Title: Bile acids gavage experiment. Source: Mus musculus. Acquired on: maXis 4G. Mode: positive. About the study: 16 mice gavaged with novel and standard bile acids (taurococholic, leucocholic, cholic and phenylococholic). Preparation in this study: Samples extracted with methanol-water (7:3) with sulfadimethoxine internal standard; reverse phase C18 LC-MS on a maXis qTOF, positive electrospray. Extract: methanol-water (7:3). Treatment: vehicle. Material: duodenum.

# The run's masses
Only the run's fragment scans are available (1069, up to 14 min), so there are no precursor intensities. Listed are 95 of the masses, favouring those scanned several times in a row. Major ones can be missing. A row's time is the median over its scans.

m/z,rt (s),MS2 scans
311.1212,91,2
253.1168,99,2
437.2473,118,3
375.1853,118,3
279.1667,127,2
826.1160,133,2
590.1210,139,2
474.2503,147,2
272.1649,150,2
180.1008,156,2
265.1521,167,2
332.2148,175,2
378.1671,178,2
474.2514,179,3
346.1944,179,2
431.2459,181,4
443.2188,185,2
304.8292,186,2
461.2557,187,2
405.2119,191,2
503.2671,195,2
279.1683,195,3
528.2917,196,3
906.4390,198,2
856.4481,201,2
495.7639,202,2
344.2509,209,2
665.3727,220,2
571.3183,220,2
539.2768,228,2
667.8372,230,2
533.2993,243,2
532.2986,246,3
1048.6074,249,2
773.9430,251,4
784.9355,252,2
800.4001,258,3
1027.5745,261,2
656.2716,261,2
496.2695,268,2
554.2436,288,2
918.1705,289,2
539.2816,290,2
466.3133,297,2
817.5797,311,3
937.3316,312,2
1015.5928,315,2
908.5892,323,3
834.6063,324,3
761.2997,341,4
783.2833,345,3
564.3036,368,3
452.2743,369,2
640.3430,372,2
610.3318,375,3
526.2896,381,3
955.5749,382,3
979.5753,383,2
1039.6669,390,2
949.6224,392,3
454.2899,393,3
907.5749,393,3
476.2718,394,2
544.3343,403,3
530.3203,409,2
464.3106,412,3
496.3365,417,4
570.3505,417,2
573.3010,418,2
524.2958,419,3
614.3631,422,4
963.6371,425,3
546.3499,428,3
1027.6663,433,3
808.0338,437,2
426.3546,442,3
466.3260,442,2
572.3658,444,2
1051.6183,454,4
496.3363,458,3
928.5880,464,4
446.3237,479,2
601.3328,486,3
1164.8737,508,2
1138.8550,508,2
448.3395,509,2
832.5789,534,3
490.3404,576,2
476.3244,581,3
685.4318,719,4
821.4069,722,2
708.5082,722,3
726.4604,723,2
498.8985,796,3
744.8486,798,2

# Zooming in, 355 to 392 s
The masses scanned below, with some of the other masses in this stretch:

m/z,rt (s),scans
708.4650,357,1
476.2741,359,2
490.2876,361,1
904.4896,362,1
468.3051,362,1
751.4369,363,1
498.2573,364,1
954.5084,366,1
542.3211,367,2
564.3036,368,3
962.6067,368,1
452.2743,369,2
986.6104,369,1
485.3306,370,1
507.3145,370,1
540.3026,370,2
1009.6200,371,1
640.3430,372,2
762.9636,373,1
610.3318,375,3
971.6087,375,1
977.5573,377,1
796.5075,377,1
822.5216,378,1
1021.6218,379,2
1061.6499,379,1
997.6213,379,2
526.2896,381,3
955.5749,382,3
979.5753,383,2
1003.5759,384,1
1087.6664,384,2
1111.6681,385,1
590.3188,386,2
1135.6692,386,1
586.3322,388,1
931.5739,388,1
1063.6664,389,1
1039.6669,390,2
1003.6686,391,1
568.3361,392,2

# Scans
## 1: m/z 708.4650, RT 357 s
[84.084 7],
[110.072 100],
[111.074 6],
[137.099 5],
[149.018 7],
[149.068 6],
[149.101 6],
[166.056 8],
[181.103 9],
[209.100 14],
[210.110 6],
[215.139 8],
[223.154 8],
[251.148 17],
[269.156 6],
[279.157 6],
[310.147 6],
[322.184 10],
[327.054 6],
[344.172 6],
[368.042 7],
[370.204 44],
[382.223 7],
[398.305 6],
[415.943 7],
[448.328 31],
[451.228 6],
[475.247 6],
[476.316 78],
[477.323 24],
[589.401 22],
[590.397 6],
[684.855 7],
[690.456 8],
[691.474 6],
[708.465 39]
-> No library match. No confident formula.

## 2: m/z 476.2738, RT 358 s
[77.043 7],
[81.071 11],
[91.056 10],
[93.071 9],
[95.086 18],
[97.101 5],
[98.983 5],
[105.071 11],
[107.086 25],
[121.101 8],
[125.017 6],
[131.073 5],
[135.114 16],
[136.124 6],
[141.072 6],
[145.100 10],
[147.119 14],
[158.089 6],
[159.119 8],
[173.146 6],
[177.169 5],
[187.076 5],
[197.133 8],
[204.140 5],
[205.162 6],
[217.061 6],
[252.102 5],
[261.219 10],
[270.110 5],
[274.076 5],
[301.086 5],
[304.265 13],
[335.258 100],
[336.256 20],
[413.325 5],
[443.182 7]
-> Lipid: LPE 18:3 (C23H42NO7P, [M+H]+).
Assigned peaks: 335.258 C21H35O3+ loss of C2H8NO4P | 270.110 C9H21NO6P+ | 252.102 C16H14NO2+ | 197.133 C15H17+ | 187.076 C12H11O2+ | 121.101 C9H13+ | 107.086 C8H11+ | 97.101 C7H13+ | 95.086 C7H11+

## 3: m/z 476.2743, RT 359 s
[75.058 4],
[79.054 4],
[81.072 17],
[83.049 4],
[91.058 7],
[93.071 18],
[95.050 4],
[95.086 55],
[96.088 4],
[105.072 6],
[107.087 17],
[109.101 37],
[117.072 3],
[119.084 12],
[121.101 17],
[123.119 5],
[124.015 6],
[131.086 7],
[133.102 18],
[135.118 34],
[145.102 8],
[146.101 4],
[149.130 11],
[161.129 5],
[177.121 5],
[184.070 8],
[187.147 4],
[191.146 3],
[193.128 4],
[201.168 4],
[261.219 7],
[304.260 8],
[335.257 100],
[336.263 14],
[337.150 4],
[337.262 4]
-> The ion is C23H43NO7P+. Confidence 0.96. Class: Glycerophospholipids. A better scan would help confirm this.
Assigned peaks: 335.257 C21H35O3+ loss of C2H8NO4P | 145.102 C11H13+ | 131.086 C10H11+ | 124.015 C2H7NO3P+ | 121.101 C9H13+ | 109.101 C8H13+ | 95.086 C7H11+ | 95.050 C6H7O+ | 79.054 C6H7+

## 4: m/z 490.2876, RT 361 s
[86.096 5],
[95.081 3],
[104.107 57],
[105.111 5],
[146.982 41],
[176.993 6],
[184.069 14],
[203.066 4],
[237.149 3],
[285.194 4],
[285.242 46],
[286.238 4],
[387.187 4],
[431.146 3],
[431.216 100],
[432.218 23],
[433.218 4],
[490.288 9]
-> C22H46NO7P, [M+Na]+: LPC 14:0 or an isomer (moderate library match). Class: lysophosphatidylcholine.
Assigned peaks: 490.288 C22H46NNaO7P+ (precursor) | 431.216 C19H37NaO7P+ loss of C3H9N | 285.242 C17H33O3+ | 176.993 C3H7NaO5P+ | 146.982 C2H5NaO4P+ | 104.107 C5H14NO+ | 86.096 C5H12N+

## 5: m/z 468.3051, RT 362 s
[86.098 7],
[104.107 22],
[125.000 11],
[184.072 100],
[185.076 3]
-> Appears at about the same time as scan 4, and the two masses fit one molecule, C22H46NO7P, as [M+Na]+ there and [M+H]+ here. lysophosphatidylcholine; LPC 14:0; C22H46NO7P; [M+H]+.
Assigned peaks: 184.072 C5H15NO4P+ | 125.000 C2H6O4P+ | 104.107 C5H14NO+

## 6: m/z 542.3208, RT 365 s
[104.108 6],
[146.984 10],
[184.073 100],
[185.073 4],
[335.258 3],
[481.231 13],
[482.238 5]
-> The ion is C28H49NO7P+. Confidence 0.99. Class: Glycerophospholipids.
Assigned peaks: 184.073 C5H15NO4P+ | 146.984 C4H4O4P+

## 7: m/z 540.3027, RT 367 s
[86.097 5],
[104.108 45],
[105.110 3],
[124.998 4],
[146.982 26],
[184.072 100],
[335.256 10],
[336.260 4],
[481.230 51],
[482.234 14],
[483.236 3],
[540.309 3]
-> The ion is C26H48NNaO7P+. Confidence 0.99. Class: Glycerophospholipids.
Assigned peaks: 540.309 C26H48NNaO7P+ (precursor) | 481.230 C23H39NaO7P+ loss of C3H9N | 335.256 C19H36NaO3+ | 146.982 C2H5NaO4P+ | 104.108 C5H14NO+ | 86.097 C5H12N+

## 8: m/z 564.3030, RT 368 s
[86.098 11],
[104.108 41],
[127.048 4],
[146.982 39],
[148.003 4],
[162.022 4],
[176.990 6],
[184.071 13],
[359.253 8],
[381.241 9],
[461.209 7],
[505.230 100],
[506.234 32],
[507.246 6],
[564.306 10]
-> Probably LPC 20:5, C28H48NO7P, as [M+Na]+. Confidence 0.71.
Assigned peaks: 564.306 C28H48NNaO7P+ (precursor) | 507.246 C25H41NaO7P+ loss of C3H7N | 505.230 C25H39NaO7P+ loss of C3H9N | 146.982 C2H5NaO4P+ | 104.108 C5H14NO+

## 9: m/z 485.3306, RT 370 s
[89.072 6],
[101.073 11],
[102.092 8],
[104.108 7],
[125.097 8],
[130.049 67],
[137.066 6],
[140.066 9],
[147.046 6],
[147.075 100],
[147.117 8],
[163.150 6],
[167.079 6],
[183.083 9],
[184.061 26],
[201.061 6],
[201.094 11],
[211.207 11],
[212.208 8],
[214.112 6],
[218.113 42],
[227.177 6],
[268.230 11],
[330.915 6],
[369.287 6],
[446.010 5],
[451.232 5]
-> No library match. No confident formula. By mass alone: 147.117 C11H15+, 125.097 C8H13O+.

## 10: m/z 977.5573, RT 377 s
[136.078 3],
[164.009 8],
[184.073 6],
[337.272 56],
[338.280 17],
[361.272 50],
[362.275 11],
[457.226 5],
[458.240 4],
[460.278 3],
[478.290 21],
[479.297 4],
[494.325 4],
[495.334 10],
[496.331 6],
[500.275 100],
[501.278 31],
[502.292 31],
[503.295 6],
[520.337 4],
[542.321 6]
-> Tentatively the lipid LPE 18:2 (C23H44NO7P, [2M+Na]+). This ion alone may not settle the call. Confidence 0.60.
Assigned peaks: 542.321 C26H50NNaO7P+ | 478.290 C21H46NNaO7P+

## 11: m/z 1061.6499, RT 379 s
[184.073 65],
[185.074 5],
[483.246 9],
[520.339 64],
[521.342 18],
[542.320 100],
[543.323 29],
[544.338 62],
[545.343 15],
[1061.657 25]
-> Best ion formula, uncertain: C52H100N2NaO14P2+. Some main peaks are unassigned, so the spectrum may be mixed.

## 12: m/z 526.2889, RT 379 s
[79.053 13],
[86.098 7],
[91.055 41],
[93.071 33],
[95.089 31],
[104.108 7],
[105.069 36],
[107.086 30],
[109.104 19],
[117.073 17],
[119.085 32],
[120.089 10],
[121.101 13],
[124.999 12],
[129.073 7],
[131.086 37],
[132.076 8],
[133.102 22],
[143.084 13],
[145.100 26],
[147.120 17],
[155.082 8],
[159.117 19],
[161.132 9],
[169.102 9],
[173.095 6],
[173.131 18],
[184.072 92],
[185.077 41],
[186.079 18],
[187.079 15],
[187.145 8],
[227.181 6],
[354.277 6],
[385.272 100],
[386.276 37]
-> The ion is C27H45NO7P+. Confidence 0.99. Class: Glycerophospholipids.
Assigned peaks: 184.072 C5H15NO4P+ | 173.095 C12H13O+ | 169.102 C13H13+ | 161.132 C12H17+ | 159.117 C12H15+ | 133.102 C10H13+ | 131.086 C10H11+ | 124.999 C2H6O4P+ | 121.101 C9H13+ | 119.085 C9H11+ | 107.086 C8H11+ | 105.069 C8H9+ | 91.055 C7H7+ | 79.053 C6H7+

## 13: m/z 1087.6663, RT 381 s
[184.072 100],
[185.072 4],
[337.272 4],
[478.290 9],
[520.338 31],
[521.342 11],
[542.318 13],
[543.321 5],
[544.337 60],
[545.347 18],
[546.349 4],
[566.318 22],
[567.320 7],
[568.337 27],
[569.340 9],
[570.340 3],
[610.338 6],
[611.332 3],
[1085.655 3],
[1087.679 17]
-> The ion is C56H101N2O14P2+. A better scan would help confirm this. Some main peaks are unassigned, so the spectrum may be mixed.

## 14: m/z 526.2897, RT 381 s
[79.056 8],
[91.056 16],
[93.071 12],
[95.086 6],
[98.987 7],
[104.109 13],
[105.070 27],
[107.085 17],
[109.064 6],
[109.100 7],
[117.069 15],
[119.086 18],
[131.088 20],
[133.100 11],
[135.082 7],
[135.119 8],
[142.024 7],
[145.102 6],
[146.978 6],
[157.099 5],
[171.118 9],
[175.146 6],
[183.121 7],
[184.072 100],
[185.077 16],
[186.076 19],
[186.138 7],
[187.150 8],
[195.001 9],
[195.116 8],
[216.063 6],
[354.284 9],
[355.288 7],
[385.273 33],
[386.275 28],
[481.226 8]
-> The ion is C27H45NO7P+. Confidence 0.99. Class: Glycerophospholipids.
Assigned peaks: 385.273 C25H37O3+ loss of C2H8NO4P | 216.063 C5H15NO6P+ | 195.116 C15H15+ | 171.118 C13H15+ | 145.102 C11H13+ | 119.086 C9H11+ | 117.069 C9H9+ | 109.064 C7H9O+ | 107.085 C8H11+ | 105.070 C8H9+ | 95.086 C7H11+

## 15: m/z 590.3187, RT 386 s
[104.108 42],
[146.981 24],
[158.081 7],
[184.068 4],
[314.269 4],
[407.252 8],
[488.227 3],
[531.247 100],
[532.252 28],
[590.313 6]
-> Tentatively the lipid LPC 22:6 (C30H50NO7P, [M+Na]+). Confidence 0.61.
Assigned peaks: 531.247 C27H41NaO7P+ loss of C3H9N | 407.252 C18H41NaO6P+ loss of C12H9NO | 314.269 C18H36NO3+ | 158.081 C7H12NO3+ | 146.981 C2H5NaO4P+ | 104.108 C5H14NO+

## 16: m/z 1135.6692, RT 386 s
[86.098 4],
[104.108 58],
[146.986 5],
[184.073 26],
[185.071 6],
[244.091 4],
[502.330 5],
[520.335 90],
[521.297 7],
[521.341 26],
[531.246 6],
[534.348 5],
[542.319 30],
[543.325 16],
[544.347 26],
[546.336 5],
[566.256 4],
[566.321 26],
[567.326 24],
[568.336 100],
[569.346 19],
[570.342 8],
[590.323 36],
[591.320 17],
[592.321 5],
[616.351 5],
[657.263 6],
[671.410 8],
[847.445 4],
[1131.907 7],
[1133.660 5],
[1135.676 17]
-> Comes out with scan 15, and the two masses fit one molecule, C30H50NO7P, as [M+Na]+ there and [2M+H]+ here. That would make the ion C60H101N2O14P2+.

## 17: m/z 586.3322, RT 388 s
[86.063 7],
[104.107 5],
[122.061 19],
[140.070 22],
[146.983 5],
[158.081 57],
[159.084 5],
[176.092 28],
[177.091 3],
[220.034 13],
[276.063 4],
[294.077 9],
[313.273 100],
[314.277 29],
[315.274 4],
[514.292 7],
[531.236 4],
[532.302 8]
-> C26H53NO11P+; most likely C26H52NO11P as [M+H]+. No structure assigned. Confidence 0.76. Class: Glycerophospholipids.
Assigned peaks: 532.302 C26H47NO8P+ loss of 3 H2O | 514.292 C26H45NO7P+ | 313.273 C19H37O3+ | 176.092 C7H14NO4+ | 158.081 C7H12NO3+ | 140.070 C7H10NO2+ | 122.061 C7H8NO+ | 104.107 C5H14NO+

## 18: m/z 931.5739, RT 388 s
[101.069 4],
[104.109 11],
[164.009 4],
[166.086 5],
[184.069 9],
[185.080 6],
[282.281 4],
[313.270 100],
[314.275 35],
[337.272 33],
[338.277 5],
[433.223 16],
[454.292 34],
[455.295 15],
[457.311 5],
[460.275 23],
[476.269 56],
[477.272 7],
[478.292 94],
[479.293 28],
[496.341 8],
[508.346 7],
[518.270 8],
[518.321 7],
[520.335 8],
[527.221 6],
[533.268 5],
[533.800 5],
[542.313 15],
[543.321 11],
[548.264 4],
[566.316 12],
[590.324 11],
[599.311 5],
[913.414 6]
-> Best ion formula, uncertain: C44H89N2O14P2+. Confidence 0.87. Class: Glycerophospholipids. This ion alone may not settle the call.
Assigned peaks: 599.311 C27H53O10P2+ | 543.321 C25H53O8P2+ | 478.292 C23H45NO7P+ | 454.292 C21H45NO7P+ | 337.272 C21H37O3+ | 185.080 C9H13O4+ | 166.086 C9H12NO2+

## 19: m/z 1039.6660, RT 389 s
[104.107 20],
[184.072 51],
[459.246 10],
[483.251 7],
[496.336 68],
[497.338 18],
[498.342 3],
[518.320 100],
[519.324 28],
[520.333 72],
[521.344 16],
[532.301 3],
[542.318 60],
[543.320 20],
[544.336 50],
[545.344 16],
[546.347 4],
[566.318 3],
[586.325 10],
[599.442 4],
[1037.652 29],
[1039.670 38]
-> Best ion formula, uncertain: C52H101N2O14P2+. A better scan would help confirm this.

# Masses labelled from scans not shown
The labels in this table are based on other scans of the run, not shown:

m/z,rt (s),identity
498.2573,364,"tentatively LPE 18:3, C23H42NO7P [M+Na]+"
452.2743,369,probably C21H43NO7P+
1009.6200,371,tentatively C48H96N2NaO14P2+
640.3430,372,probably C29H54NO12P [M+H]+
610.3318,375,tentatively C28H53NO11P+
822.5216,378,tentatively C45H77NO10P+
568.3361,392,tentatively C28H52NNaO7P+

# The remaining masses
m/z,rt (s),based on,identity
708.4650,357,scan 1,unassigned
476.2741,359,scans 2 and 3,"LPE 18:3, C23H42NO7P [M+H]+"
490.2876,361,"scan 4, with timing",probably [M+Na]+ of the molecule that gives 468.3051 (LPC 14:0)
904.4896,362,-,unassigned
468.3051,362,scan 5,"LPC 14:0, C22H46NO7P [M+H]+"
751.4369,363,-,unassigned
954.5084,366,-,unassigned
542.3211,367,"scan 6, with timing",probably [M+H]+ of the molecule that gives 564.3036 (likely LPC 20:5)
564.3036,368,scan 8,"likely LPC 20:5, C28H48NO7P [M+Na]+"
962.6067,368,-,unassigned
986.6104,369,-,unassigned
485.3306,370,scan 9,unassigned
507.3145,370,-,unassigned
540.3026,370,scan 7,C26H48NNaO7P+
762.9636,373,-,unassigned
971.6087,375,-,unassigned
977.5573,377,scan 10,"tentatively LPE 18:2, C23H44NO7P [2M+Na]+"
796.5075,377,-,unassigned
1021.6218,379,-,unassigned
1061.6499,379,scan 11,tentatively C52H100N2NaO14P2+ (the spectrum may be mixed)
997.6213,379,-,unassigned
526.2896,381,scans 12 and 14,C27H45NO7P+
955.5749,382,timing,probably [2M+H]+ of the molecule that gives 977.5573 (tentatively LPE 18:2)
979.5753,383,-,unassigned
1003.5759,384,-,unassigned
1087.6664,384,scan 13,probably C56H101N2O14P2+ (the spectrum may be mixed)
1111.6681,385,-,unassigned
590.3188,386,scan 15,"tentatively LPC 22:6, C30H50NO7P [M+Na]+"
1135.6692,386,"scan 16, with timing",probably [2M+H]+ of the molecule that gives 590.3188 (tentatively LPC 22:6)
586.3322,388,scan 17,probably C26H52NO11P [M+H]+
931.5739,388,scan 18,tentatively C44H89N2O14P2+
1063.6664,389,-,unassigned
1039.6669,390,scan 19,tentatively C52H101N2O14P2+
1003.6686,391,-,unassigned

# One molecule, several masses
- At 362 s, 2 masses probably come from one molecule, LPC 14:0 (C22H46NO7P): 468.3051 [M+H]+ and 490.2876 [M+Na]+.
- At 368 s, 2 masses probably come from one molecule, likely LPC 20:5 (C28H48NO7P): 564.3036 [M+Na]+ and 542.3211 [M+H]+.
- At 377 s, 2 masses probably come from one molecule, tentatively LPE 18:2 (C23H44NO7P): 977.5573 [2M+Na]+ and 955.5749 [2M+H]+.
- At 386 s, 2 masses probably come from one molecule, tentatively LPC 22:6 (C30H50NO7P): 590.3188 [M+Na]+ and 1135.6692 [2M+H]+.